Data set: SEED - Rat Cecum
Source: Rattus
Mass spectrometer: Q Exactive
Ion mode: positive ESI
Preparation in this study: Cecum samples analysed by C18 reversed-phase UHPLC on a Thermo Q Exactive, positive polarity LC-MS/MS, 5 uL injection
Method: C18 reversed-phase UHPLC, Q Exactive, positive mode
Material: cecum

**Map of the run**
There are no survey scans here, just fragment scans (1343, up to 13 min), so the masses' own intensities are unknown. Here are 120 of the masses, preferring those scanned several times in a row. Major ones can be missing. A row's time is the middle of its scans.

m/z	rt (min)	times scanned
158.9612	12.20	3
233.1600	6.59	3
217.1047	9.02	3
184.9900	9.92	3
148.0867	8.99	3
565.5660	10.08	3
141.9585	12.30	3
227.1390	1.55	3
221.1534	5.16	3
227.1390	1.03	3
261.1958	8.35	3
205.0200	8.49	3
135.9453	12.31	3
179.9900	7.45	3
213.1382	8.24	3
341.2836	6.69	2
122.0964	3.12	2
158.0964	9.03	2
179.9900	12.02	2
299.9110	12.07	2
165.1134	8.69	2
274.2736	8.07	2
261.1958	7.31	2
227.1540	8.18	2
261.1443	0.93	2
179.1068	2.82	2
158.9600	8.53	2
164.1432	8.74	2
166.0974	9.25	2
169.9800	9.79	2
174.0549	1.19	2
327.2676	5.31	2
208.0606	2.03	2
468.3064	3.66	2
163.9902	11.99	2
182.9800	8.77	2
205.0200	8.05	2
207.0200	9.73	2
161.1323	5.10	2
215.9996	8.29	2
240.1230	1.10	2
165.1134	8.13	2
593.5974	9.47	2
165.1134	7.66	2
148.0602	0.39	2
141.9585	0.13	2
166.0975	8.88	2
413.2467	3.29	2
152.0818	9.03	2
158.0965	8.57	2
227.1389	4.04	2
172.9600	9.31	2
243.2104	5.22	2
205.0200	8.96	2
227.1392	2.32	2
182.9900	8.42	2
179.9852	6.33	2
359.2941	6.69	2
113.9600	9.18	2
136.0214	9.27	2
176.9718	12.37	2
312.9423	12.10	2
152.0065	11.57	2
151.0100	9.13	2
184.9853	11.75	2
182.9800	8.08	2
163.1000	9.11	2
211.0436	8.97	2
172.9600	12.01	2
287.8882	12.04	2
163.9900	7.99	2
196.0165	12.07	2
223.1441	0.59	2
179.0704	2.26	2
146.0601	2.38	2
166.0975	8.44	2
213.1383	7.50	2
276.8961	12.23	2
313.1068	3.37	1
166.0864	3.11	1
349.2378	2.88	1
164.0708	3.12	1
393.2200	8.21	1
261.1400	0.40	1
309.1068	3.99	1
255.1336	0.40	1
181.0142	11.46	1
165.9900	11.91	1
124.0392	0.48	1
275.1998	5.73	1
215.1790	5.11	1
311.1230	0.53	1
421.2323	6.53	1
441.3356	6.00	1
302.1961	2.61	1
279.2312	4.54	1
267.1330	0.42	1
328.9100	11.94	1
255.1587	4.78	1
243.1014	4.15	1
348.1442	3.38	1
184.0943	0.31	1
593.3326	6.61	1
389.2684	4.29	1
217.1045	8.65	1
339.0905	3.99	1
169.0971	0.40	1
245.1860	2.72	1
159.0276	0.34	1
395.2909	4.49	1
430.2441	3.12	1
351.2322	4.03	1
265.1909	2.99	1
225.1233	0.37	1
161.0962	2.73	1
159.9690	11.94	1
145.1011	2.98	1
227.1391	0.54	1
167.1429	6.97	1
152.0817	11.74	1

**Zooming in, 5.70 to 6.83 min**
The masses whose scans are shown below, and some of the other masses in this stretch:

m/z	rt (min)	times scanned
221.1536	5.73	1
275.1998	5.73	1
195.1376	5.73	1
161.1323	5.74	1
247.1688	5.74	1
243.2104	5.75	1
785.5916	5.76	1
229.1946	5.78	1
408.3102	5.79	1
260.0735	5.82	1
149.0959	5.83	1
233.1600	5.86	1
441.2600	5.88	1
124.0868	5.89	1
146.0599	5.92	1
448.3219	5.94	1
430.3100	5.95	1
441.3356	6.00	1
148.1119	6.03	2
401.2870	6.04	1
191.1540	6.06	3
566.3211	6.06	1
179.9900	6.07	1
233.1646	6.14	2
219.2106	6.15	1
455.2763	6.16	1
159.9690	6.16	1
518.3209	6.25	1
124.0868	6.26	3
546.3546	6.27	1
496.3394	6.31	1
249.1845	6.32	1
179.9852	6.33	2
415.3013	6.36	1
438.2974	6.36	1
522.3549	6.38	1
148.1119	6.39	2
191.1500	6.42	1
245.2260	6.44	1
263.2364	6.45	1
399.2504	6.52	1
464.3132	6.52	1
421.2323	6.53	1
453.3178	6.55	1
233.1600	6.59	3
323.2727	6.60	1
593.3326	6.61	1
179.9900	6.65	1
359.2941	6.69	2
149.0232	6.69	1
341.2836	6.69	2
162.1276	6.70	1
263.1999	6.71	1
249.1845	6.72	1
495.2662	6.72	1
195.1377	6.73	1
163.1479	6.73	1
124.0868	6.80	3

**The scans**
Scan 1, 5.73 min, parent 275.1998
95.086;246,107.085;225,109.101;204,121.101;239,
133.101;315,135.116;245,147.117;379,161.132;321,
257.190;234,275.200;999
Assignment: Composition C18H27O2+; not identified further. Confidence 1.00. Class: Fatty Acyls.
Fragment ions:
  95.086 = C7H11+
  107.085 = C8H11+
  109.101 = C8H13+
  121.101 = C9H13+
  133.101 = C10H13+
  135.116 = C10H15+
  147.117 = C11H15+
  161.132 = C12H17+
  257.190 = C18H25O+
  275.200 = C18H27O2+ (precursor)

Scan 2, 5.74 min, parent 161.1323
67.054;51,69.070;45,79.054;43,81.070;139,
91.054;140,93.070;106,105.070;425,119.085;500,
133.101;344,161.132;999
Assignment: Composition C12H17+; not identified further. Confidence 0.99.
Fragment ions:
  67.054 = C5H7+
  69.070 = C5H9+
  79.054 = C6H7+
  81.070 = C6H9+
  91.054 = C7H7+
  93.070 = C7H9+
  105.070 = C8H9+
  119.085 = C9H11+
  133.101 = C10H13+
  161.132 = C12H17+ (precursor)

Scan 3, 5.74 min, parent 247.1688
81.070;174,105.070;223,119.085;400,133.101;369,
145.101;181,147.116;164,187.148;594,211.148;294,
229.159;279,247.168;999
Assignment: Composition C16H23O2+; not identified further. Confidence 1.00.
Fragment ions:
  81.070 = C6H9+
  105.070 = C8H9+
  119.085 = C9H11+
  133.101 = C10H13+
  145.101 = C11H13+
  147.116 = C11H15+
  187.148 = C14H19+
  211.148 = C16H19+
  229.159 = C16H21O+
  247.168 = C16H23O2+ (precursor)

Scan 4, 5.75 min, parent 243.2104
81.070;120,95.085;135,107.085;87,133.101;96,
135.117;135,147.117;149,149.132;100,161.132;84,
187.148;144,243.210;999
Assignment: Composition C18H27+; not identified further. Confidence 1.00.
Fragment ions:
  81.070 = C6H9+
  95.085 = C7H11+
  107.085 = C8H11+
  133.101 = C10H13+
  135.117 = C10H15+
  147.117 = C11H15+
  149.132 = C11H17+
  161.132 = C12H17+
  187.148 = C14H19+
  243.210 = C18H27+ (precursor)

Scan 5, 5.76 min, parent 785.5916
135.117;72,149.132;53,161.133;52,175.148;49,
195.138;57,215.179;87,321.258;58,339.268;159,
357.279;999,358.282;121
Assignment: Composition C48H81O8+; not identified further. Confidence 1.00. Class: Steroids and steroid derivatives.
Fragment ions:
  135.117 = C10H15+
  149.132 = C11H17+
  161.133 = C12H17+
  175.148 = C13H19+
  195.138 = C12H19O2+
  215.179 = C16H23+
  321.258 = C24H33+
  339.268 = C24H35O+
  357.279 = C24H37O2+

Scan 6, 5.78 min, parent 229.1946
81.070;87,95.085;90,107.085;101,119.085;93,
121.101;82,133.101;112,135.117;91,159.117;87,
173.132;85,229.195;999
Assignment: Composition C17H25+; not identified further. Confidence 0.99.
Fragment ions:
  81.070 = C6H9+
  95.085 = C7H11+
  107.085 = C8H11+
  119.085 = C9H11+
  121.101 = C9H13+
  133.101 = C10H13+
  135.117 = C10H15+
  159.117 = C12H15+
  173.132 = C13H17+
  229.195 = C17H25+ (precursor)

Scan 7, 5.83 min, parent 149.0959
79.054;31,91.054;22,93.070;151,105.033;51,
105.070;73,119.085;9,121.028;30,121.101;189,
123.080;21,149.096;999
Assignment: Composition C10H13O+; not identified further. Confidence 1.00.
Fragment ions:
  79.054 = C6H7+
  91.054 = C7H7+
  93.070 = C7H9+
  105.033 = C7H5O+
  105.070 = C8H9+
  119.085 = C9H11+
  121.101 = C9H13+
  123.080 = C8H11O+
  149.096 = C10H13O+ (precursor)

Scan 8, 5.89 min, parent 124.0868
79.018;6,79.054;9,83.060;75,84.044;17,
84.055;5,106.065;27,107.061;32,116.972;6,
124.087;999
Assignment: Composition C6H10N3+; not identified further. Confidence 1.00. Class: Diazines.
Fragment ions:
  83.060 = C4H7N2+
  84.055 = C3H6N3+
  107.061 = C6H7N2+
  124.087 = C6H10N3+ (precursor)

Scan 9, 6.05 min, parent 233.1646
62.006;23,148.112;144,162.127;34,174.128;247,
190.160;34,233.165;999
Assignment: Composition C14H21N2O+; not identified further. Confidence 0.99.
Fragment ions:
  148.112 = C10H14N+
  162.127 = C11H16N+
  174.128 = C12H16N+
  233.165 = C14H21N2O+ (precursor)

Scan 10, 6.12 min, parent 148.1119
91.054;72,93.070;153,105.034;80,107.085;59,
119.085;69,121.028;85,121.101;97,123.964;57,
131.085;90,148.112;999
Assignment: Composition C10H14N+; not identified further. Confidence 0.99.
Fragment ions:
  91.054 = C7H7+
  93.070 = C7H9+
  107.085 = C8H11+
  119.085 = C9H11+
  121.101 = C9H13+
  131.085 = C10H11+
  148.112 = C10H14N+ (precursor)

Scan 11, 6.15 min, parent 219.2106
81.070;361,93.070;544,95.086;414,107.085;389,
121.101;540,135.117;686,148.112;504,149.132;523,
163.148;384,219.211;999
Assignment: Composition C16H27+; not identified further. Confidence 1.00.
Fragment ions:
  81.070 = C6H9+
  93.070 = C7H9+
  95.086 = C7H11+
  107.085 = C8H11+
  121.101 = C9H13+
  135.117 = C10H15+
  149.132 = C11H17+
  163.148 = C12H19+
  219.211 = C16H27+ (precursor)

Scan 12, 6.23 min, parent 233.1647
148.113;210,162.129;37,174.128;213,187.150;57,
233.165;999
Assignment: Composition C14H21N2O+; not identified further. Confidence 0.99.
Fragment ions:
  148.113 = C10H14N+
  162.129 = C11H16N+
  174.128 = C12H16N+
  233.165 = C14H21N2O+ (precursor)

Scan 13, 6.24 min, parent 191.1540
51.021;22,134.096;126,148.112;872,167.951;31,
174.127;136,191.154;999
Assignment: C12H19N2+; most likely C12H18N2 as [M+H]+. No structure assigned. Confidence 0.90.
Fragment ions:
  134.096 = C9H12N+
  148.112 = C10H14N+
  174.127 = C12H16N+
  191.154 = C12H19N2+ (precursor)

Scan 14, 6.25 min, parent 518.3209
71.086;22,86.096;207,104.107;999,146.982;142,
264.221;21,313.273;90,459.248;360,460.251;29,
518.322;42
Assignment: C24H50NO7P, seen as [M+Na]+: LPC 16:0. Class: lysophosphatidylcholine.
Fragment ions:
  71.086 = C5H11+
  86.096 = C5H12N+
  104.107 = C5H14NO+
  146.982 = C2H5NaO4P+
  313.273 = C19H37O3+
  459.248 = C21H41NaO7P+
  518.322 = C24H50NNaO7P+ (precursor)

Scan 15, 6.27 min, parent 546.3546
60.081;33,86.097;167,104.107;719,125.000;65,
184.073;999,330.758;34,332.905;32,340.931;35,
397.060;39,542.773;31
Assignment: Lipid: LPC 20:3 (C28H52NO7P, [M+H]+).
Fragment ions:
  86.097 = C5H12N+
  104.107 = C5H14NO+
  125.000 = C2H6O4P+
  184.073 = C5H15NO4P+

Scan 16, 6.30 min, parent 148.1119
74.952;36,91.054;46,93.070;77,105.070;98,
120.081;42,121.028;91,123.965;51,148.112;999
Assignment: Composition C10H14N+; not identified further. Confidence 0.98.
Ranked candidates for C10H15NO [M+H-H2O]+:
  Hordenine, CN(C)CCc1ccc(O)cc1 16%
  other 84%
Fragment ions:
  91.054 = C7H7+
  93.070 = C7H9+
  105.070 = C8H9+
  120.081 = C8H10N+
  148.112 = C10H14N+ (precursor)

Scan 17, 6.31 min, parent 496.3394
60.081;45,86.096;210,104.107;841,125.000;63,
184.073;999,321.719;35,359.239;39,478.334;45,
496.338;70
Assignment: Appears at about the same time as scan 14, and the two masses fit one molecule, C24H50NO7P, as [M+Na]+ there and [M+H]+ here. Level 3: LPC 16:0 | C24H50NO7P | [M+H]+. The spectrum gives chain length, not branching or attachment site.
Fragment ions:
  60.081 = C3H10N+
  86.096 = C5H12N+
  104.107 = C5H14NO+
  125.000 = C2H6O4P+
  184.073 = C5H15NO4P+
  496.338 = C24H51NO7P+ (precursor)

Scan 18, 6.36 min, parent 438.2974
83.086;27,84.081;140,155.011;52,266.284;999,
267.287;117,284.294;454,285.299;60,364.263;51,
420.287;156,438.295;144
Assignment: Lipid LPE O-16:1 (C21H44NO6P, [M+H]+), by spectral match. Double-bond position and branching are not determined. Class: ether lysophosphatidylethanolamine.
Fragment ions:
  83.086 = C6H11+
  84.081 = C5H10N+
  155.011 = C3H8O5P+
  266.284 = C18H36N+
  284.294 = C18H38NO+
  420.287 = C21H43NO5P+
  438.295 = C21H45NO6P+ (precursor)

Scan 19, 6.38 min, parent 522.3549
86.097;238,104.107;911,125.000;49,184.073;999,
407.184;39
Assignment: lysophosphatidylcholine; LPC 18:1; C26H52NO7P; [M+H]+. Double-bond position and branching are not determined.
Fragment ions:
  86.097 = C5H12N+
  104.107 = C5H14NO+
  125.000 = C2H6O4P+
  184.073 = C5H15NO4P+

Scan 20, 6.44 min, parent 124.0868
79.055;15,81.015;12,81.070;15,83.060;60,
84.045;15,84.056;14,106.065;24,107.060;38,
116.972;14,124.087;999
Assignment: Composition C6H10N3+; not identified further. Confidence 1.00. Class: Diazines.
Fragment ions:
  83.060 = C4H7N2+
  84.056 = C3H6N3+
  107.060 = C6H7N2+
  124.087 = C6H10N3+ (precursor)

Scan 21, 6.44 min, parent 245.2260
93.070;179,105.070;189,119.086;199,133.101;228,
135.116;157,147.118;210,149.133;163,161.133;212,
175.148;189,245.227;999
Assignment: Composition C18H29+; not identified further. Confidence 1.00.
Ranked candidates for C18H30O [M+H-H2O]+:
  octadeca-7,9,12,15-tetraen-6-ol, CCC=CCC=CCC=CC=CC(O)CCCCC 26%
  octadeca-3,6,10,12-tetraen-9-ol, CCC=CCC=CCC(O)C=CC=CCCCCC 6%
  octadeca-4,6,9,12-tetraen-3-ol, CCCCCC=CCC=CCC=CC=CC(O)CC 4%
  other 64%
Fragment ions:
  93.070 = C7H9+
  105.070 = C8H9+
  119.086 = C9H11+
  133.101 = C10H13+
  135.116 = C10H15+
  147.118 = C11H15+
  149.133 = C11H17+
  161.133 = C12H17+
  175.148 = C13H19+
  245.227 = C18H29+ (precursor)

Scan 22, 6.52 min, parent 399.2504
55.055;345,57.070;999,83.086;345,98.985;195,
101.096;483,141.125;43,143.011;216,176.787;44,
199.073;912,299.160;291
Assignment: C18H39O7P, seen as [M+H]+; assigned to Tri(butoxyethyl)phosphate, CCCCOCCOP(=O)(OCCOCCCC)OCCOCCCC. Confidence 0.97. Class: Organic phosphoric acids and derivatives.
Ranked candidates for C18H39O7P [M+H]+:
  Tri(butoxyethyl)phosphate, CCCCOCCOP(=O)(OCCOCCCC)OCCOCCCC 97%
  other 3%
Fragment ions:
  55.055 = C4H7+
  57.070 = C4H9+ (piece *CCCC)
  83.086 = C6H11+
  98.985 = H4O4P+
  101.096 = C6H13O+ (piece *CCOCCCC)
  143.011 = C2H8O5P+
  199.073 = C6H16O5P+

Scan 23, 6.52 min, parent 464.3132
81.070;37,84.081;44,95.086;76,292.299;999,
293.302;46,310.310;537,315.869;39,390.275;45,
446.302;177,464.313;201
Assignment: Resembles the [M+H]+ spectrum of LPE O-16:1 (m/z 438.2979); the precursor differs by +C2H2. 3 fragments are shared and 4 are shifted. Formula C23H46NO6P, [M+H]+. Probably C2H2 more (two carbons and a double bond); the site is not known. The formula is firmer than the structure.
Fragment ions:
  81.070 = C6H9+
  84.081 = C5H10N+
  95.086 = C7H11+
  292.299 = C20H38N+
  310.310 = C20H40NO+
  446.302 = C23H45NO5P+
  464.313 = C23H47NO6P+ (precursor)

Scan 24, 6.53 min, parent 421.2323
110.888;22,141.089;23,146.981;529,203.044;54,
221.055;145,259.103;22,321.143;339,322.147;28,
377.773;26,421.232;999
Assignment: Comes out with scan 22, and together they fit one molecule, C18H39O7P, as [M+H]+ there and [M+Na]+ here. That would make the ion C18H39NaO7P+.
Ranked candidates for C18H39O7P [M+Na]+:
  Tri(butoxyethyl)phosphate, CCCCOCCOP(=O)(OCCOCCCC)OCCOCCCC 17%
  other 83%
Fragment ions:
  141.089 = C6H14NaO2+
  146.981 = C2H5NaO4P+
  203.044 = C6H13NaO4P+
  221.055 = C6H15NaO5P+
  321.143 = C12H27NaO6P+
  421.232 = C18H39NaO7P+ (precursor)

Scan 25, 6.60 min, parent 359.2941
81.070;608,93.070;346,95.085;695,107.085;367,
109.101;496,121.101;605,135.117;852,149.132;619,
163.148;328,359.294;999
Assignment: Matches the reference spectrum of Lithocholic acid. Formula C24H40O3, ion [M+H-H2O]+, structure CC(CCC(=O)O)C1CCC2C3CCC4CC(O)CCC4(C)C3CCC12C. No standard was run, so an isomer is possible. Class: Steroids and steroid derivatives.
Fragment ions:
  81.070 = C6H9+
  93.070 = C7H9+
  95.085 = C7H11+
  107.085 = C8H11+
  109.101 = C8H13+
  121.101 = C9H13+
  135.117 = C10H15+
  149.132 = C11H17+
  163.148 = C12H19+
  359.294 = C24H39O2+ (precursor)

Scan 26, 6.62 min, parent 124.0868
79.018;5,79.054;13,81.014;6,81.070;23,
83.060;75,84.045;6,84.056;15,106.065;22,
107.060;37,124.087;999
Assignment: Composition C6H10N3+; not identified further. Confidence 1.00. Class: Diazines.
Fragment ions:
  83.060 = C4H7N2+
  84.056 = C3H6N3+
  107.060 = C6H7N2+
  124.087 = C6H10N3+ (precursor)

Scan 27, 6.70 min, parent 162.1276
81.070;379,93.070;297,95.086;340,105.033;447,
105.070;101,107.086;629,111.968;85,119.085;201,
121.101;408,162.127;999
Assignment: Composition C11H16N+; not identified further. This ion alone may not settle the call. Confidence 0.92.
Fragment ions:
  81.070 = C6H9+
  93.070 = C7H9+
  95.086 = C7H11+
  105.070 = C8H9+
  107.086 = C8H11+
  119.085 = C9H11+
  121.101 = C9H13+
  162.127 = C11H16N+ (precursor)

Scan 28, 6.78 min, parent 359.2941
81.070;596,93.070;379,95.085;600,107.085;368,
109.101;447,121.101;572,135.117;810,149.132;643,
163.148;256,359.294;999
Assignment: Lithocholic acid, C24H40O3, [M+H-H2O]+, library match (level 2). SMILES CC(CCC(=O)O)C1CCC2C3CCC4CC(O)CCC4(C)C3CCC12C No standard was run, so an isomer is possible. Compound class: Steroids and steroid derivatives.
Fragment ions:
  81.070 = C6H9+
  93.070 = C7H9+
  95.085 = C7H11+
  107.085 = C8H11+
  109.101 = C8H13+
  121.101 = C9H13+
  135.117 = C10H15+
  149.132 = C11H17+
  163.148 = C12H19+
  359.294 = C24H39O2+ (precursor)

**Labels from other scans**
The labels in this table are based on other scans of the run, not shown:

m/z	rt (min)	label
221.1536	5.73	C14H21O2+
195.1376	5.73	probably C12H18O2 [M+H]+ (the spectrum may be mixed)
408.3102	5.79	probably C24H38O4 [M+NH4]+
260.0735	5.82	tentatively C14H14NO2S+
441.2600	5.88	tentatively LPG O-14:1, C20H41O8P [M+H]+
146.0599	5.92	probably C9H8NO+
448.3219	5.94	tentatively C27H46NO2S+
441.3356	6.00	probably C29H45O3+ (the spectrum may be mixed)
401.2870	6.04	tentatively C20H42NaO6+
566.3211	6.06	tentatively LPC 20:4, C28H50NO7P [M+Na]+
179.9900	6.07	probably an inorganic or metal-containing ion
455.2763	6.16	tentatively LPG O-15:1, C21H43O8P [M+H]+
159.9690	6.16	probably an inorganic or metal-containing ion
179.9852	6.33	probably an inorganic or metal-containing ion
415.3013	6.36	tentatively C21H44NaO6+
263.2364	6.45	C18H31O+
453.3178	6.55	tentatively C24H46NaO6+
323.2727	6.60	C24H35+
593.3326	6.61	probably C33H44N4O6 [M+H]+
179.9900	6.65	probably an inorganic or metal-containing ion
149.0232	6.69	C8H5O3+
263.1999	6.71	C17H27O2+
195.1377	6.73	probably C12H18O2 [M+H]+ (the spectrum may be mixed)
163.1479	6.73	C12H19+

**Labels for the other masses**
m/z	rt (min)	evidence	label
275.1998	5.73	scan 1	C18H27O2+
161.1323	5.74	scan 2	C12H17+
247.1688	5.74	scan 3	C16H23O2+
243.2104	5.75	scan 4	C18H27+
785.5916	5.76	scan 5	C48H81O8+
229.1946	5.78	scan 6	C17H25+
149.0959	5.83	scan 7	C10H13O+
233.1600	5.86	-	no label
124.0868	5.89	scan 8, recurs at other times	C6H10N3+ (perhaps background, or a peak's tail)
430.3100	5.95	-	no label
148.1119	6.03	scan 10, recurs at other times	C10H14N+ (perhaps background, or a peak's tail)
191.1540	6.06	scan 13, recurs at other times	probably C12H18N2 [M+H]+ (perhaps background, or a peak's tail)
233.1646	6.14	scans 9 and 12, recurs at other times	C14H21N2O+ (perhaps background, or a peak's tail)
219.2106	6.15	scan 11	C16H27+
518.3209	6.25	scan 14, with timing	probably [M+Na]+ of the molecule that gives 496.3394 (LPC 16:0)
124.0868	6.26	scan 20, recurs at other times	C6H10N3+ (perhaps background, or a peak's tail)
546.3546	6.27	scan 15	LPC 20:3, C28H52NO7P [M+H]+
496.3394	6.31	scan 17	LPC 16:0, C24H50NO7P [M+H]+
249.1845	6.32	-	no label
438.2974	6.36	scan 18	putatively LPE O-16:1, C21H44NO6P [M+H]+
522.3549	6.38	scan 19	LPC 18:1, C26H52NO7P [M+H]+
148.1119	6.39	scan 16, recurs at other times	C10H14N+ (perhaps background, or a peak's tail)
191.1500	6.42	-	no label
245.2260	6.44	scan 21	C18H29+
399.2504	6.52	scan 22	Tri(butoxyethyl)phosphate, C18H39O7P [M+H]+, usually a lab contaminant
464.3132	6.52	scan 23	probably C23H46NO6P [M+H]+
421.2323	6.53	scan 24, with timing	probably [M+Na]+ of the molecule that gives 399.2504 (Tri(butoxyethyl)phosphate), usually a lab contaminant
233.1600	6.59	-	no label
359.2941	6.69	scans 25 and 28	putatively Lithocholic acid, C24H40O3 [M+H-H2O]+
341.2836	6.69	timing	probably [M+H-2H2O]+ of the molecule that gives 359.2941 (putatively Lithocholic acid)
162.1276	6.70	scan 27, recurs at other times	probably C11H16N+ (perhaps background, or a peak's tail)
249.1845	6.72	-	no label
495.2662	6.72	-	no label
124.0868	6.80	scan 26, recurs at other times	C6H10N3+ (perhaps background, or a peak's tail)

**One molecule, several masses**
- At 6.31 min, 2 masses probably come from one molecule, LPC 16:0 (C24H50NO7P): 496.3394 [M+H]+ and 518.3209 [M+Na]+.
- At 6.52 min, 2 masses probably come from one molecule, Tri(butoxyethyl)phosphate (C18H39O7P), usually a lab contaminant: 399.2504 [M+H]+ and 421.2323 [M+Na]+.
- At 6.69 min, 2 masses probably come from one molecule, putatively Lithocholic acid (C24H40O3): 359.2941 [M+H-H2O]+ and 341.2836 [M+H-2H2O]+.